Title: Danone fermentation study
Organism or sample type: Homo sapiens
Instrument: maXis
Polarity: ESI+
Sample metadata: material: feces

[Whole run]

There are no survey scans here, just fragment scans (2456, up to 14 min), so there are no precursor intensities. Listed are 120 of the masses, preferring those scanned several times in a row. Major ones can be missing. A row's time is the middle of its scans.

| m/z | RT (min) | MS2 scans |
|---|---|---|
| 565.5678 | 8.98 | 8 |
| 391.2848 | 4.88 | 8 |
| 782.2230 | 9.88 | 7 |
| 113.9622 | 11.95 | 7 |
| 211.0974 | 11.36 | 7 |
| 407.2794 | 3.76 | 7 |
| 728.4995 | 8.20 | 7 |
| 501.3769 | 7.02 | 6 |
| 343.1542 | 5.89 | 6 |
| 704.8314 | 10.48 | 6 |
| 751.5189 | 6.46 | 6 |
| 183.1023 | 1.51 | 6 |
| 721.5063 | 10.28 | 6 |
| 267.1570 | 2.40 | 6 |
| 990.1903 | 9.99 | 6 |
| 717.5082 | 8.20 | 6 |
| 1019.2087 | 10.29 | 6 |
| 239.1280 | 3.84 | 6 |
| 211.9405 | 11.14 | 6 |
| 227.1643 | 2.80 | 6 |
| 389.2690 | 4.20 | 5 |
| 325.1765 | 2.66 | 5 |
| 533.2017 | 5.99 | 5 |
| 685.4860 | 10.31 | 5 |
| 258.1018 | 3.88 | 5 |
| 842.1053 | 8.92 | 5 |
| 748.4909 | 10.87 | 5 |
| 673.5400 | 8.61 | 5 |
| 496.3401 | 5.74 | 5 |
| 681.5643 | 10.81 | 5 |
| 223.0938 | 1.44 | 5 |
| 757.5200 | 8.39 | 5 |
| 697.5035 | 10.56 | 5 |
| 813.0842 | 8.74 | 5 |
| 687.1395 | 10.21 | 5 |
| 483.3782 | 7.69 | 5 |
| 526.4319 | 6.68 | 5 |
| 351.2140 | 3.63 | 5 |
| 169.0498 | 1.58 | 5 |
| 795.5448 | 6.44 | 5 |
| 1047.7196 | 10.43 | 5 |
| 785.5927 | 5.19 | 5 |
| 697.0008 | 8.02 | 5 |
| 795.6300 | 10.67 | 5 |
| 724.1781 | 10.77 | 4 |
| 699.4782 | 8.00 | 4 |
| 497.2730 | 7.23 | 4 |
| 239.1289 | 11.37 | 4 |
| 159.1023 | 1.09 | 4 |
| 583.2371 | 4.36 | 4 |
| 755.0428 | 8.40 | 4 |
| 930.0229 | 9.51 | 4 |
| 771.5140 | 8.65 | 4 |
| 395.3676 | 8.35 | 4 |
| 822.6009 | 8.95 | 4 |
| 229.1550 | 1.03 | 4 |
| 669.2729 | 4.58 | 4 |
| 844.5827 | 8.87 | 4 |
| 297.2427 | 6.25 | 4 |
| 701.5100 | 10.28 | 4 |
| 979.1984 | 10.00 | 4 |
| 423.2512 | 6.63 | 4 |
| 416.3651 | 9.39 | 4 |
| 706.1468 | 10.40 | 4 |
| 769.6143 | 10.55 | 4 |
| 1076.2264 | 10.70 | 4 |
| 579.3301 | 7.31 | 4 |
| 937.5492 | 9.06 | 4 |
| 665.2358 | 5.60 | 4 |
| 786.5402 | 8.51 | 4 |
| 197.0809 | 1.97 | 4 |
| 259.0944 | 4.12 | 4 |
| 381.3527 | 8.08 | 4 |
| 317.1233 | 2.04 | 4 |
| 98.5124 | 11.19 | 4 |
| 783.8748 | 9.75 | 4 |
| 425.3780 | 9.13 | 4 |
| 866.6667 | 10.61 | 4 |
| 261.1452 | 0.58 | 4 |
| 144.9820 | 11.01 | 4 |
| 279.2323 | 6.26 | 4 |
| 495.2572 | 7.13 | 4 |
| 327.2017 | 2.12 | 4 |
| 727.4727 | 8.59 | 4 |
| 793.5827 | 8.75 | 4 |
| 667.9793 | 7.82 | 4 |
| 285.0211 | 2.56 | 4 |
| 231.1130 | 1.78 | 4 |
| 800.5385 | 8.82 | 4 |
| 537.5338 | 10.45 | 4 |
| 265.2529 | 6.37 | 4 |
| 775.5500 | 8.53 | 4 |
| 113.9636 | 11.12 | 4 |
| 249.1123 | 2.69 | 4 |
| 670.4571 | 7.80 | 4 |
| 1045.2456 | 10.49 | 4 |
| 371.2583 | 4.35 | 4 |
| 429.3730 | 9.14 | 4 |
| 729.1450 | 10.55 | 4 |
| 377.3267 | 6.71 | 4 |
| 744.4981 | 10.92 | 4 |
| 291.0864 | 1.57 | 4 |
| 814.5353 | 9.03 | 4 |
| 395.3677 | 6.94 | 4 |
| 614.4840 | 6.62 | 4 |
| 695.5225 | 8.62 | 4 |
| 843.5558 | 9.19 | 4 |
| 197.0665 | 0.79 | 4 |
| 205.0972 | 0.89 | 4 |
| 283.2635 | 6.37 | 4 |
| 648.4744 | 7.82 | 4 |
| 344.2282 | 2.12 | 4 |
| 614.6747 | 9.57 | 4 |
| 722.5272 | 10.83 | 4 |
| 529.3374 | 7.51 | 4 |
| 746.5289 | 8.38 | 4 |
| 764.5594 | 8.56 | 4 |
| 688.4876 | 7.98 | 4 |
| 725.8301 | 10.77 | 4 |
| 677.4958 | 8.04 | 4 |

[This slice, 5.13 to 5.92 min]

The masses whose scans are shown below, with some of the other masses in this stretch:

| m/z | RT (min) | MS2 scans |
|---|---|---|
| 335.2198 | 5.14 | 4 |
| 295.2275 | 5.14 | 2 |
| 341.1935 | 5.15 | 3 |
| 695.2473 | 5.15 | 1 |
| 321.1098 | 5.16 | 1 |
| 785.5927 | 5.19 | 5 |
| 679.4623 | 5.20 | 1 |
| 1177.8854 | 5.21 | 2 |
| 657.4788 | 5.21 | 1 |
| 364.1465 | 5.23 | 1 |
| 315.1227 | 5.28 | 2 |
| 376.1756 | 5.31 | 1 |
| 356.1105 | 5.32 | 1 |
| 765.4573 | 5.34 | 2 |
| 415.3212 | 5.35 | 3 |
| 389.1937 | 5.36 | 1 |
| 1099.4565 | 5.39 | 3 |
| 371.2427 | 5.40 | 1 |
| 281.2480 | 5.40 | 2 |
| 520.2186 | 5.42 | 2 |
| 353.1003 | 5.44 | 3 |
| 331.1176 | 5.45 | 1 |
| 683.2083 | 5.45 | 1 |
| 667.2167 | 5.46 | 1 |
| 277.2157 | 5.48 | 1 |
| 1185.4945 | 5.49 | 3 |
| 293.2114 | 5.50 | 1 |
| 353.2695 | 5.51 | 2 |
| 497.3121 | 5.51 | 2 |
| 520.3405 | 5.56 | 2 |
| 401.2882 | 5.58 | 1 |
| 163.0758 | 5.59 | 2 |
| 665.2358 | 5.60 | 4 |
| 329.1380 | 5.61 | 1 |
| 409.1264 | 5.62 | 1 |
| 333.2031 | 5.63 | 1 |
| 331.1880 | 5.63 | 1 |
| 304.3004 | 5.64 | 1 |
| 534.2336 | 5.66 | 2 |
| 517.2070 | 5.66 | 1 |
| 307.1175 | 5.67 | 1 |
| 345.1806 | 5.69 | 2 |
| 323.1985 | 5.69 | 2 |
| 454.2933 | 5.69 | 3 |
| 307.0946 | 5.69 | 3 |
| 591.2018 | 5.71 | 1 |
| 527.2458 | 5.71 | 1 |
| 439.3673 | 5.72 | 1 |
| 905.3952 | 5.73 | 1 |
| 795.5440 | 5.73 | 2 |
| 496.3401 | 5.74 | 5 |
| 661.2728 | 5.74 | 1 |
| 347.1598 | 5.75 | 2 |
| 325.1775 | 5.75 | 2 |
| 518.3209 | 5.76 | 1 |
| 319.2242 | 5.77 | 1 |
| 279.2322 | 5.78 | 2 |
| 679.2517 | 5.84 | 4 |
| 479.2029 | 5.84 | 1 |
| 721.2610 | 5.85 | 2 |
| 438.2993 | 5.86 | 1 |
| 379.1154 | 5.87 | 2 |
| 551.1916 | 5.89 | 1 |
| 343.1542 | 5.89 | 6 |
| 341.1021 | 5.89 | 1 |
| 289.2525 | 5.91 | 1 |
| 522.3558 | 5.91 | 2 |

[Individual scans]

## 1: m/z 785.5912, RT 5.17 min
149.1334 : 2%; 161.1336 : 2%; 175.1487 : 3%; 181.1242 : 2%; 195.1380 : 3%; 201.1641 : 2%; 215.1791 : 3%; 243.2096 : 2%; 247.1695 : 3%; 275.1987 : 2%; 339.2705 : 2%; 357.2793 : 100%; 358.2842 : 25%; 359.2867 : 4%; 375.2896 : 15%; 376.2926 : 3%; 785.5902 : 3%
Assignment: Composition C48H81O8+; not identified further. Estimated probability 1.00. Class: Steroids and steroid derivatives.
Assigned peaks:
357.2793: C24H37O2+
375.2896: C24H39O3+
785.5902: C48H81O8+ precursor

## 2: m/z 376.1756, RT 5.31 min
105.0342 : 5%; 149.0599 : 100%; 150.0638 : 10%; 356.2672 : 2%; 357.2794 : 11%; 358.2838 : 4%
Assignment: [M+NH4]+ of C20H22O6: Triethylene glycol dibenzoate, O=C(OCCOCCOCCOC(=O)c1ccccc1)c1ccccc1. Estimated probability 0.96.
Assigned peaks:
105.0342: C7H5O+ benzoyl
149.0599: C9H9O2+ (piece *CCOC(=O)c1ccccc1)
Possible structures for C20H22O6 [M+NH4]+ (probability):
0.96 Triethylene glycol dibenzoate, O=C(OCCOCCOCCOC(=O)c1ccccc1)c1ccccc1
0.04 not listed

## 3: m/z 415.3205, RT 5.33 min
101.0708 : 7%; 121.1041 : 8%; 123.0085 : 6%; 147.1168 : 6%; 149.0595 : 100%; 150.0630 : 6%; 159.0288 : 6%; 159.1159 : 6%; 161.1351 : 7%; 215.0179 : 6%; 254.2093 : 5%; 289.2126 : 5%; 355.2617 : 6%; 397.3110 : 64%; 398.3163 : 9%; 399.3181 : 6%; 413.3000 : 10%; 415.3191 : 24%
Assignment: Composition C27H43O3+; not identified further. Estimated probability 0.98.
Assigned peaks:
147.1168: C11H15+
149.0595: C9H9O2+
397.3110: C27H41O2+ loss of H2O
415.3191: C27H43O3+ precursor

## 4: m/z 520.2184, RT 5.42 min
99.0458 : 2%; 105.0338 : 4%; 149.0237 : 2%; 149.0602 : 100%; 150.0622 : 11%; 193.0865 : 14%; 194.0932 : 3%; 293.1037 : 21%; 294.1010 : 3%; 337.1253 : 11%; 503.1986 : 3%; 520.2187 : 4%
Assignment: Ion C26H34NO10+, likely [M+NH4]+ of C26H30O10; structure open. Estimated probability 0.96.
Assigned peaks:
105.0338: C7H5O+
149.0602: C9H9O2+
193.0865: C11H13O3+
520.2187: C26H34NO10+ precursor
Possible structures for C26H30O10 [M+NH4]+ (probability):
0.23 O=C(CCC(=O)OCCOCCOC(=O)c1ccccc1)OCCOCCOC(=O)c1ccccc1 (in silico)
0.77 not listed

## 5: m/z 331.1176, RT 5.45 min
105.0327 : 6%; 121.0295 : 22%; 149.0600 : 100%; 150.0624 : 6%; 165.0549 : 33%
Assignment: Ion C18H19O6+, likely [M+H]+ of C18H18O6; structure open. Estimated probability 1.00. Class: Benzene and substituted derivatives.
Assigned peaks:
105.0327: C7H5O+
149.0600: C9H9O2+
165.0549: C9H9O3+
Possible structures for C18H18O6 [M+H]+ (probability):
0.17 O=C(OCCOCCOC(=O)c1ccc(O)cc1)c1ccccc1 (in silico)
0.06 O=C(OCCOCCOC(=O)c1ccccc1O)c1ccccc1 (in silico)
0.77 not listed

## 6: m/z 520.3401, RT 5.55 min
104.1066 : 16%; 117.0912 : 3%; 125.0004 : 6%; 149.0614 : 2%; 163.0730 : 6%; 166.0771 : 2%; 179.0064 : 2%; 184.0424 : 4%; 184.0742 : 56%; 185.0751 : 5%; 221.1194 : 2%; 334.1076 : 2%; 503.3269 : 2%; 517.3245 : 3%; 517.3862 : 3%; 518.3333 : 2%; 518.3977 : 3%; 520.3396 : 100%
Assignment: Level 3: LPC 18:2 | C26H50NO7P | [M+H]+.
Assigned peaks:
104.1066: C5H14NO+
117.0912: C6H13O2+
125.0004: C2H6O4P+
184.0742: C5H15NO4P+
520.3396: C26H51NO7P+ precursor

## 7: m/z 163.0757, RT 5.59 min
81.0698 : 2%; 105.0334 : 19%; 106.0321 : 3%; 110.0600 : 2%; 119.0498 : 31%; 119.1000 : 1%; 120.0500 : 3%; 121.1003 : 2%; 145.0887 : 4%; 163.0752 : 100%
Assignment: Composition C10H11O2+; not identified further. Estimated probability 1.00.
Assigned peaks:
81.0698: C6H9+ loss of C4H2O2
105.0334: C7H5O+ loss of C3H6O
119.0498: C8H7O+ loss of C2H4O
163.0752: C10H11O2+ precursor

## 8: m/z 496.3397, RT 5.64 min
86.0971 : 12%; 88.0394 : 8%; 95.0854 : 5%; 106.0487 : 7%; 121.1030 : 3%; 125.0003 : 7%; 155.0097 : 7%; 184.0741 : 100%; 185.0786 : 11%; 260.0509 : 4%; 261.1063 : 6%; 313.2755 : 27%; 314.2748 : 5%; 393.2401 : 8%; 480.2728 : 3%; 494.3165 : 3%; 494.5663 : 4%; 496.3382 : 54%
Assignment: Composition C24H51NO7P+; not identified further. Estimated probability 1.00.
Assigned peaks:
86.0971: C5H12N+
88.0394: C3H6NO2+
95.0854: C7H11+
125.0003: C2H6O4P+
155.0097: C3H8O5P+
184.0741: C5H15NO4P+
393.2401: C19H38O6P+
496.3382: C24H51NO7P+ precursor

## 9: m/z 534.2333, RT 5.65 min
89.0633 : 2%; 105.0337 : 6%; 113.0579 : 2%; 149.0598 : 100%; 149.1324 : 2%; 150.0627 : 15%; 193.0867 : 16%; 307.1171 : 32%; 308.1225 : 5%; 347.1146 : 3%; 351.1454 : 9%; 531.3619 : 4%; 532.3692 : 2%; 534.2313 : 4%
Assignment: Ion C27H36NO10+, likely [M+NH4]+ of C27H32O10; structure open. Estimated probability 0.96.
Assigned peaks:
105.0337: C7H5O+
149.0598: C9H9O2+
193.0867: C11H13O3+
307.1171: C16H19O6+
351.1454: C18H23O7+
534.2313: C27H36NO10+ precursor
Possible structures for C27H32O10 [M+NH4]+ (probability):
0.20 O=C(CCCC(=O)OCCOCCOC(=O)c1ccccc1)OCCOCCOC(=O)c1ccccc1 (in silico)
0.80 not listed

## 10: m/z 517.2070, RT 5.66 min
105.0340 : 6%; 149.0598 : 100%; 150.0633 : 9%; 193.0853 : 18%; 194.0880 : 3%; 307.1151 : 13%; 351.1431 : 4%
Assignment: Appears at about the same time as scan 9, and together they fit one molecule, C27H32O10, as [M+NH4]+ there and [M+H]+ here. That would make the ion C27H33O10+.
Assigned peaks:
105.0340: C7H5O+
149.0598: C9H9O2+
193.0853: C11H13O3+
Possible structures for C27H32O10 [M+H]+ (probability):
0.15 O=C(CCCC(=O)OCCOCCOC(=O)c1ccccc1)OCCOCCOC(=O)c1ccccc1 (in silico)
0.03 CC(C)(C(=O)OCCOCCOC(=O)c1ccccc1)C(=O)OCCOCCOC(=O)c1ccccc1 (in silico)
0.82 not listed

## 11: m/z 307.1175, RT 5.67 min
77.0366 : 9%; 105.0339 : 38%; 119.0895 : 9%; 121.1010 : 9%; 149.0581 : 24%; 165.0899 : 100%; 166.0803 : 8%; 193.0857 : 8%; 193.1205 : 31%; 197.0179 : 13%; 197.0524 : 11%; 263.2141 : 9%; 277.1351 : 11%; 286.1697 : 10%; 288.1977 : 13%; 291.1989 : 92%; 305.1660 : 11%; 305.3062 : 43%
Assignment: Ion formula probably C16H19O6+. This scan alone may not settle the call.

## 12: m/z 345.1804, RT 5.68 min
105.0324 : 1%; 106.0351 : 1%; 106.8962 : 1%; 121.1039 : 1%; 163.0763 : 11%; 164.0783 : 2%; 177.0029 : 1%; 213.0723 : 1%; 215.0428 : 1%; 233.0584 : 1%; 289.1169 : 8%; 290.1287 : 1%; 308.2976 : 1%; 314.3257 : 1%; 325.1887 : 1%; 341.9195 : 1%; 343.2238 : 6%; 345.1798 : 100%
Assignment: Composition C19H25N2O4+; not identified further. This scan alone may not settle the call.

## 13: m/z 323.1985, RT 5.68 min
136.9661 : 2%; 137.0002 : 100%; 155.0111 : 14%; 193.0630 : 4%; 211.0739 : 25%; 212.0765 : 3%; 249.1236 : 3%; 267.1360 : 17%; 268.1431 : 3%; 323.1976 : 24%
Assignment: Likely butyl 3-dibutoxyphosphorylpropanoate, CCCCOC(=O)CCP(=O)(OCCCC)OCCCC (C15H31O5P, [M+H]+). Estimated probability 0.73. Class: Organic phosphonic acids and derivatives.
Assigned peaks:
137.0002: C3H6O4P+
155.0111: C3H8O5P+
193.0630: C7H14O4P+
211.0739: C7H16O5P+
267.1360: C11H24O5P+ loss of C4H8
323.1976: C15H32O5P+ precursor
Possible structures for C15H31O5P [M+H]+ (probability):
0.73 butyl 3-dibutoxyphosphorylpropanoate, CCCCOC(=O)CCP(=O)(OCCCC)OCCCC
0.27 not listed

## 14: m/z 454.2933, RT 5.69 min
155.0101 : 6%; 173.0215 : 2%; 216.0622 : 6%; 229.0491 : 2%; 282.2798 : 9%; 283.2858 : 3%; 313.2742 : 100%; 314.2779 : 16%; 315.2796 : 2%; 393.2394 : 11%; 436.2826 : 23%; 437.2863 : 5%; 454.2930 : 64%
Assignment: [M+H]+ of LPE 16:0, C21H44NO7P (rule-based lipid annotation).
Assigned peaks:
155.0101: C3H8O5P+
282.2798: C18H36NO+
313.2742: C19H37O3+
393.2394: C19H38O6P+ loss of C2H7NO
436.2826: C21H43NO6P+ loss of H2O
454.2930: C21H45NO7P+ precursor

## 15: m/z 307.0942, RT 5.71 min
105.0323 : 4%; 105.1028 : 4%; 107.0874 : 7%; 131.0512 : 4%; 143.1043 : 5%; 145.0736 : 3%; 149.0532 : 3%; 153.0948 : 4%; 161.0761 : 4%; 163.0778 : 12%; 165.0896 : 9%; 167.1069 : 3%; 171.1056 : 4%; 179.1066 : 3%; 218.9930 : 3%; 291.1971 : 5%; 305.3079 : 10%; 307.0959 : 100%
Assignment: Ion formula probably C17H16NaO4+.

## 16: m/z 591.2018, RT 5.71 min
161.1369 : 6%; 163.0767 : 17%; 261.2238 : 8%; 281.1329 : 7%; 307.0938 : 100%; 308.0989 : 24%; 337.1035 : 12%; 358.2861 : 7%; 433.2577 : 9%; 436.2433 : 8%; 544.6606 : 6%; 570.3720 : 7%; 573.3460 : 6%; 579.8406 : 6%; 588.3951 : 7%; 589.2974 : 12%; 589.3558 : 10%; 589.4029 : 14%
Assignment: Ion formula probably C34H32NaO8+. This scan alone may not settle the call. Estimated probability 0.77.
Assigned peaks:
281.1329: C22H17+
307.0938: C17H16NaO4+

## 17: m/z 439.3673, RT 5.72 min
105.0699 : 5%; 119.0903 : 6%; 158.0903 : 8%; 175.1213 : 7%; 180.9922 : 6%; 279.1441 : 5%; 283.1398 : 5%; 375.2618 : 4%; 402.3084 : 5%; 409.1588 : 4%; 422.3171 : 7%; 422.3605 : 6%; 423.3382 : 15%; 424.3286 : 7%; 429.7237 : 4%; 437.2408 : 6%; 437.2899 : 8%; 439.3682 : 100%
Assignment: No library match. No formula scored well. By mass alone: 105.0699 C8H9+.

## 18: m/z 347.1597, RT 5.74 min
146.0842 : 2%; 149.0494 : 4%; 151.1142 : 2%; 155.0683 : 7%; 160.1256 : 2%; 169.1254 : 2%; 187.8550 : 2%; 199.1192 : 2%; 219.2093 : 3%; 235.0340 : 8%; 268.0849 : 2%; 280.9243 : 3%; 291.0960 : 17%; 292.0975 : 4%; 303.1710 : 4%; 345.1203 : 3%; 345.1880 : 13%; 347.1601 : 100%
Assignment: Ion formula probably C14H29NaO6P+.

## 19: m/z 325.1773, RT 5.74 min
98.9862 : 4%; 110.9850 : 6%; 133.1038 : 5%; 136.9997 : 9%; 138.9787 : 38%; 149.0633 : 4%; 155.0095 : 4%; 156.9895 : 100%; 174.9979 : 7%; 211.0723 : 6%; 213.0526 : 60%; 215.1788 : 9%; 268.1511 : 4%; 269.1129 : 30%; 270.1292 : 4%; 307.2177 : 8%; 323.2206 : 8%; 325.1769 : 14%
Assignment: Ion formula probably C14H30O6P+. This scan alone may not settle the call. Estimated probability 0.78.
Assigned peaks:
110.9850: CH4O4P+
136.9997: C3H6O4P+
138.9787: C2H4O5P+
155.0095: C3H8O5P+
156.9895: C2H6O6P+
211.0723: C7H16O5P+
213.0526: C6H14O6P+
325.1769: C14H30O6P+ precursor

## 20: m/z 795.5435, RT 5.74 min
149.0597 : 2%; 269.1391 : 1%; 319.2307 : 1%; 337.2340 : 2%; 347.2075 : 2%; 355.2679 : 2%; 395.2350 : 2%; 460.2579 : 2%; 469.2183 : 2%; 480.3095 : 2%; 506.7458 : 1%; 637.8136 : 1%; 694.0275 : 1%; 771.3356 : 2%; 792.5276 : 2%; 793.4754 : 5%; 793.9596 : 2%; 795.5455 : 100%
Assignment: Composition C39H80NaO14+; not identified further. Another ion of the same compound would help confirm this.

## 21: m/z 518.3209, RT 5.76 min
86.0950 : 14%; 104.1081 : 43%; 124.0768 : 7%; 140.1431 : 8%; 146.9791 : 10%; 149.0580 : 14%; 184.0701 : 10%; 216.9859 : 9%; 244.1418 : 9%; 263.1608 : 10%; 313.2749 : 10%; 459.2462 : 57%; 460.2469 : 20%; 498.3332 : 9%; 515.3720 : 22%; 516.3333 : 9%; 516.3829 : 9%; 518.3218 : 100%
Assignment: Ion formula probably C24H50NNaO7P+.

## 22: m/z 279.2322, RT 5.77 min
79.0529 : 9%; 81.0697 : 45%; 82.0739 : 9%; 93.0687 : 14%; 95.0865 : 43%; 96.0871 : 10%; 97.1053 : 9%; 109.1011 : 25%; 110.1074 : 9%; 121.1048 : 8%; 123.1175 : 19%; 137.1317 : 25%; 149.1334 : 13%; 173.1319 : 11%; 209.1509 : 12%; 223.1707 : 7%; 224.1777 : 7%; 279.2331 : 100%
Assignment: Composition C18H31O2+; not identified further. This scan alone may not settle the call. Estimated probability 0.97.
Assigned peaks:
81.0697: C6H9+
95.0865: C7H11+
109.1011: C8H13+
123.1175: C9H15+
137.1317: C10H17+
149.1334: C11H17+
279.2331: C18H31O2+ precursor

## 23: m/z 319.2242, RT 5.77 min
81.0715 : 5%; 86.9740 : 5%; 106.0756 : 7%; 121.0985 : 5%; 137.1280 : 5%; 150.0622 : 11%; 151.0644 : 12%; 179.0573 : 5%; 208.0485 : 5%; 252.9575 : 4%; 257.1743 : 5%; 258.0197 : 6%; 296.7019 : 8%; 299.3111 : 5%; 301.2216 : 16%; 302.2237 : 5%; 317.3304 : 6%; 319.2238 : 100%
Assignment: Composition C18H32NaO3+; not identified further. This scan alone may not settle the call.

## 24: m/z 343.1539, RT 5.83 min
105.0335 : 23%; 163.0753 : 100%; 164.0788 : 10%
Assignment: Likely Di(propylene glycol) dibenzoate, CC(COCC(C)OC(=O)c1ccccc1)OC(=O)c1ccccc1 or a close isomer (C20H22O5, [M+H]+). Estimated probability 0.84.
Assigned peaks:
105.0335: C7H5O+
163.0753: C10H11O2+
Possible structures for C20H22O5 [M+H]+ (probability):
0.34 Di(propylene glycol) dibenzoate, CC(COCC(C)OC(=O)c1ccccc1)OC(=O)c1ccccc1
0.11 2-(2-benzoyloxypropoxy)propyl benzoate, CC(COC(=O)c1ccccc1)OCC(C)OC(=O)c1ccccc1
0.10 3-(3-benzoyloxypropoxy)propyl benzoate, O=C(OCCCOCCCOC(=O)c1ccccc1)c1ccccc1
0.09 2-(1-benzoyloxypropan-2-yloxy)propyl benzoate, CC(COC(=O)c1ccccc1)OC(C)COC(=O)c1ccccc1
0.36 not listed

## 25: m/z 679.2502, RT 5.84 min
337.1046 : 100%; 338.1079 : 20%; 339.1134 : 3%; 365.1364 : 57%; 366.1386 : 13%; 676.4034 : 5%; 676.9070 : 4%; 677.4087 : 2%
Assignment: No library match. Candidate ion formulas, none certain: C27H43N4O14S+, score 0.09.

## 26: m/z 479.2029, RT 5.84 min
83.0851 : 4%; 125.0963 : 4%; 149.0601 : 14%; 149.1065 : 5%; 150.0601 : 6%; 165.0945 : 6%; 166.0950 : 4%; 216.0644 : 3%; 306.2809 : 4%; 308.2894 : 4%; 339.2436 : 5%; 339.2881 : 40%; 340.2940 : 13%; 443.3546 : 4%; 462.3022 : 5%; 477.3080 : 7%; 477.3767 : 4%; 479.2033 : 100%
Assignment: Ion formula probably C26H32NaO7+. Another ion of the same compound would help confirm this.

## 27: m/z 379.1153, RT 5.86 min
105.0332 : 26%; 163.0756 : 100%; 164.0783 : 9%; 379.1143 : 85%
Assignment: Ion C20H20NaO6+, likely [M+Na]+ of C20H20O6; structure open. Estimated probability 0.80. Class: Benzene and substituted derivatives.
Assigned peaks:
105.0332: C7H5O+
163.0756: C10H11O2+
379.1143: C20H20NaO6+ precursor
Possible structures for C20H20O6 [M+Na]+ (probability):
0.06 CC(COC(=O)C(C)OC(=O)c1ccccc1)OC(=O)c1ccccc1 (in silico)
0.04 CC(COC(=O)c1ccccc1)OC(=O)C(C)OC(=O)c1ccccc1 (in silico)
0.90 not listed

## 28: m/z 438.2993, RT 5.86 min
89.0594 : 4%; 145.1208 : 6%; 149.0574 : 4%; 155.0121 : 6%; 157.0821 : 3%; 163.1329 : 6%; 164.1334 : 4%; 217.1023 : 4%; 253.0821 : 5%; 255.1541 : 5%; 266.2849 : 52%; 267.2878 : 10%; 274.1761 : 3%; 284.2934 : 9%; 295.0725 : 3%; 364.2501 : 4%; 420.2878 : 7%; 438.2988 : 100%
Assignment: Ion formula probably C21H45NO6P+. Estimated probability 0.75.
Assigned peaks:
163.1329: C8H19O3+
266.2849: C18H36N+
420.2878: C21H43NO5P+ loss of H2O
438.2988: C21H45NO6P+ precursor

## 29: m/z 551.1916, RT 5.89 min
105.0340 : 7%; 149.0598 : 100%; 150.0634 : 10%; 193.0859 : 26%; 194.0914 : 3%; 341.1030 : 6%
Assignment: Ion C30H31O10+, likely [M+H]+ of C30H30O10; structure open. Estimated probability 0.98.
Assigned peaks:
105.0340: C7H5O+
149.0598: C9H9O2+
193.0859: C11H13O3+
341.1030: C19H17O6+
Possible structures for C30H30O10 [M+H]+ (probability):
0.22 O=C(OCCOCCOC(=O)c1ccccc1C(=O)OCCOCCOC(=O)c1ccccc1)c1ccccc1 (in silico)
0.78 not listed

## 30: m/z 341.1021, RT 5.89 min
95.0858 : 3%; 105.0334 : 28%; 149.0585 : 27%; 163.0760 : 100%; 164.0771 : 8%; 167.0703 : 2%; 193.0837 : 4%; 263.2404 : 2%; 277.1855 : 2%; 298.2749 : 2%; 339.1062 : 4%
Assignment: Ion formula probably C19H17O6+. This scan alone may not settle the call. Estimated probability 0.84.
Assigned peaks:
105.0334: C7H5O+
163.0760: C10H11O2+

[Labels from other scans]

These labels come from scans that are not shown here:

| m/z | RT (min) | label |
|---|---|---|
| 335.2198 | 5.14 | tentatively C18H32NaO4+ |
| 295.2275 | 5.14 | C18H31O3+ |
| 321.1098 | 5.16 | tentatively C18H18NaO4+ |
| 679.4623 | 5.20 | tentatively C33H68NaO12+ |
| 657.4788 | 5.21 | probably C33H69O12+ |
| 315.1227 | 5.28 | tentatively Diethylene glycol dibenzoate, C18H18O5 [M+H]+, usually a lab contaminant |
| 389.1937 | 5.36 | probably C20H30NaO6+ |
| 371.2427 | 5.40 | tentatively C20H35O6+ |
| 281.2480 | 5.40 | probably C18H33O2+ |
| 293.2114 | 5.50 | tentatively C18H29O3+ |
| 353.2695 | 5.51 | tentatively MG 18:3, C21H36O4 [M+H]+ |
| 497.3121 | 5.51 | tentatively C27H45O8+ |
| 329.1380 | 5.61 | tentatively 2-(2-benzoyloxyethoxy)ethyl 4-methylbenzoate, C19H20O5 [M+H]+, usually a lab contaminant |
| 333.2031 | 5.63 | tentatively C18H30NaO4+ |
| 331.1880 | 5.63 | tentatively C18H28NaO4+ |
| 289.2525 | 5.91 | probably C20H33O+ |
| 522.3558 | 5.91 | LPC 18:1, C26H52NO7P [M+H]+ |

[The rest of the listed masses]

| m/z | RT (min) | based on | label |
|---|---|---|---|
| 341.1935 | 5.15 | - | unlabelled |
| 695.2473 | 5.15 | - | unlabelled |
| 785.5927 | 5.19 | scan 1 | C48H81O8+ |
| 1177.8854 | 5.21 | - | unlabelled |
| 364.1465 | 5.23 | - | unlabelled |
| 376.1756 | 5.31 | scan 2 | Triethylene glycol dibenzoate, C20H22O6 [M+NH4]+, usually a lab contaminant |
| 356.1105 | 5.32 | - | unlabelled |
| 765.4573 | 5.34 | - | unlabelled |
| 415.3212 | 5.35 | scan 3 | C27H43O3+ |
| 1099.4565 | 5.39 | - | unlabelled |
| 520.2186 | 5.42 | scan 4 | probably C26H30O10 [M+NH4]+ |
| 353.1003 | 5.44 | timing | probably [M+Na]+ of the molecule that gives 331.1176 (C18H18O6) |
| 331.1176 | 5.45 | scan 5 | probably C18H18O6 [M+H]+ |
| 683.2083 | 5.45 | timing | probably [2M+Na]+ of the molecule that gives 331.1176 (C18H18O6) |
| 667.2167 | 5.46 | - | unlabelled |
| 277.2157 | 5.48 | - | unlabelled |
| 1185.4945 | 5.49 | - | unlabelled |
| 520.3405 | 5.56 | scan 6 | LPC 18:2, C26H50NO7P [M+H]+ |
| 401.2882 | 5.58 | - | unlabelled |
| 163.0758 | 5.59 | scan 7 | C10H11O2+ |
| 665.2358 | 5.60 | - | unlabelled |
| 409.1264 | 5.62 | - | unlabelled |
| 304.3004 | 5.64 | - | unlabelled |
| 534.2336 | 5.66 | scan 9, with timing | probably [M+NH4]+ of the molecule that gives 517.2070 (C27H32O10) |
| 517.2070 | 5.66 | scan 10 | probably C27H32O10 [M+H]+ |
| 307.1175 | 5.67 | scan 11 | tentatively C16H19O6+ |
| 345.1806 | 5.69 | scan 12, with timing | probably C19H25N2O4+, though it may just be [M+Na]+ of the molecule that gives 323.1985 (likely butyl 3-dibutoxyphosphorylpropanoate), usually a lab contaminant |
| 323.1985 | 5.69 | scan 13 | likely butyl 3-dibutoxyphosphorylpropanoate, C15H31O5P [M+H]+, usually a lab contaminant |
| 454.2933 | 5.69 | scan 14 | LPE 16:0, C21H44NO7P [M+H]+ |
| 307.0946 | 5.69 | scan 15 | tentatively C17H16NaO4+ |
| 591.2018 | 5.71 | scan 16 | tentatively C34H32NaO8+ |
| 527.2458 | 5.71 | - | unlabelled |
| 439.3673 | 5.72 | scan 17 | unlabelled |
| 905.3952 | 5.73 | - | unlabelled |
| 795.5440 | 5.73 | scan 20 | probably C39H80NaO14+ |
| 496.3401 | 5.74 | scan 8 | C24H51NO7P+ |
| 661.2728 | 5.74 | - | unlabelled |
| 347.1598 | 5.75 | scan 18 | tentatively C14H29NaO6P+ |
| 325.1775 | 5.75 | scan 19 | tentatively C14H30O6P+ |
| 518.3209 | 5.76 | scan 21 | tentatively C24H50NNaO7P+ |
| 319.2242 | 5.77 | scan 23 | probably C18H32NaO3+ |
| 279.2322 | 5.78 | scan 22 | probably C18H31O2+ |
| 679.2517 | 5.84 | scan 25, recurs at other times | unlabelled (perhaps background, or a peak's tail) |
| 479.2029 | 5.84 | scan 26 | tentatively C26H32NaO7+ |
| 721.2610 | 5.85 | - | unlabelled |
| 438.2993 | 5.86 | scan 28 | tentatively C21H45NO6P+ |
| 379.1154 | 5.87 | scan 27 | probably C20H20O6 [M+Na]+ |
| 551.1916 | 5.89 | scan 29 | probably C30H30O10 [M+H]+ |
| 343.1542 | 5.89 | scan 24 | likely Di(propylene glycol) dibenzoate or an isomer, C20H22O5 [M+H]+, usually a lab contaminant |
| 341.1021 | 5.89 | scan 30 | tentatively C19H17O6+ |

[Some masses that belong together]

- At 5.45 min, 3 masses probably come from one molecule, C18H18O6: 331.1176 [M+H]+, 353.1003 [M+Na]+ and 683.2083 [2M+Na]+.
- At 5.66 min, 2 masses probably come from one molecule, C27H32O10: 517.2070 [M+H]+ and 534.2336 [M+NH4]+.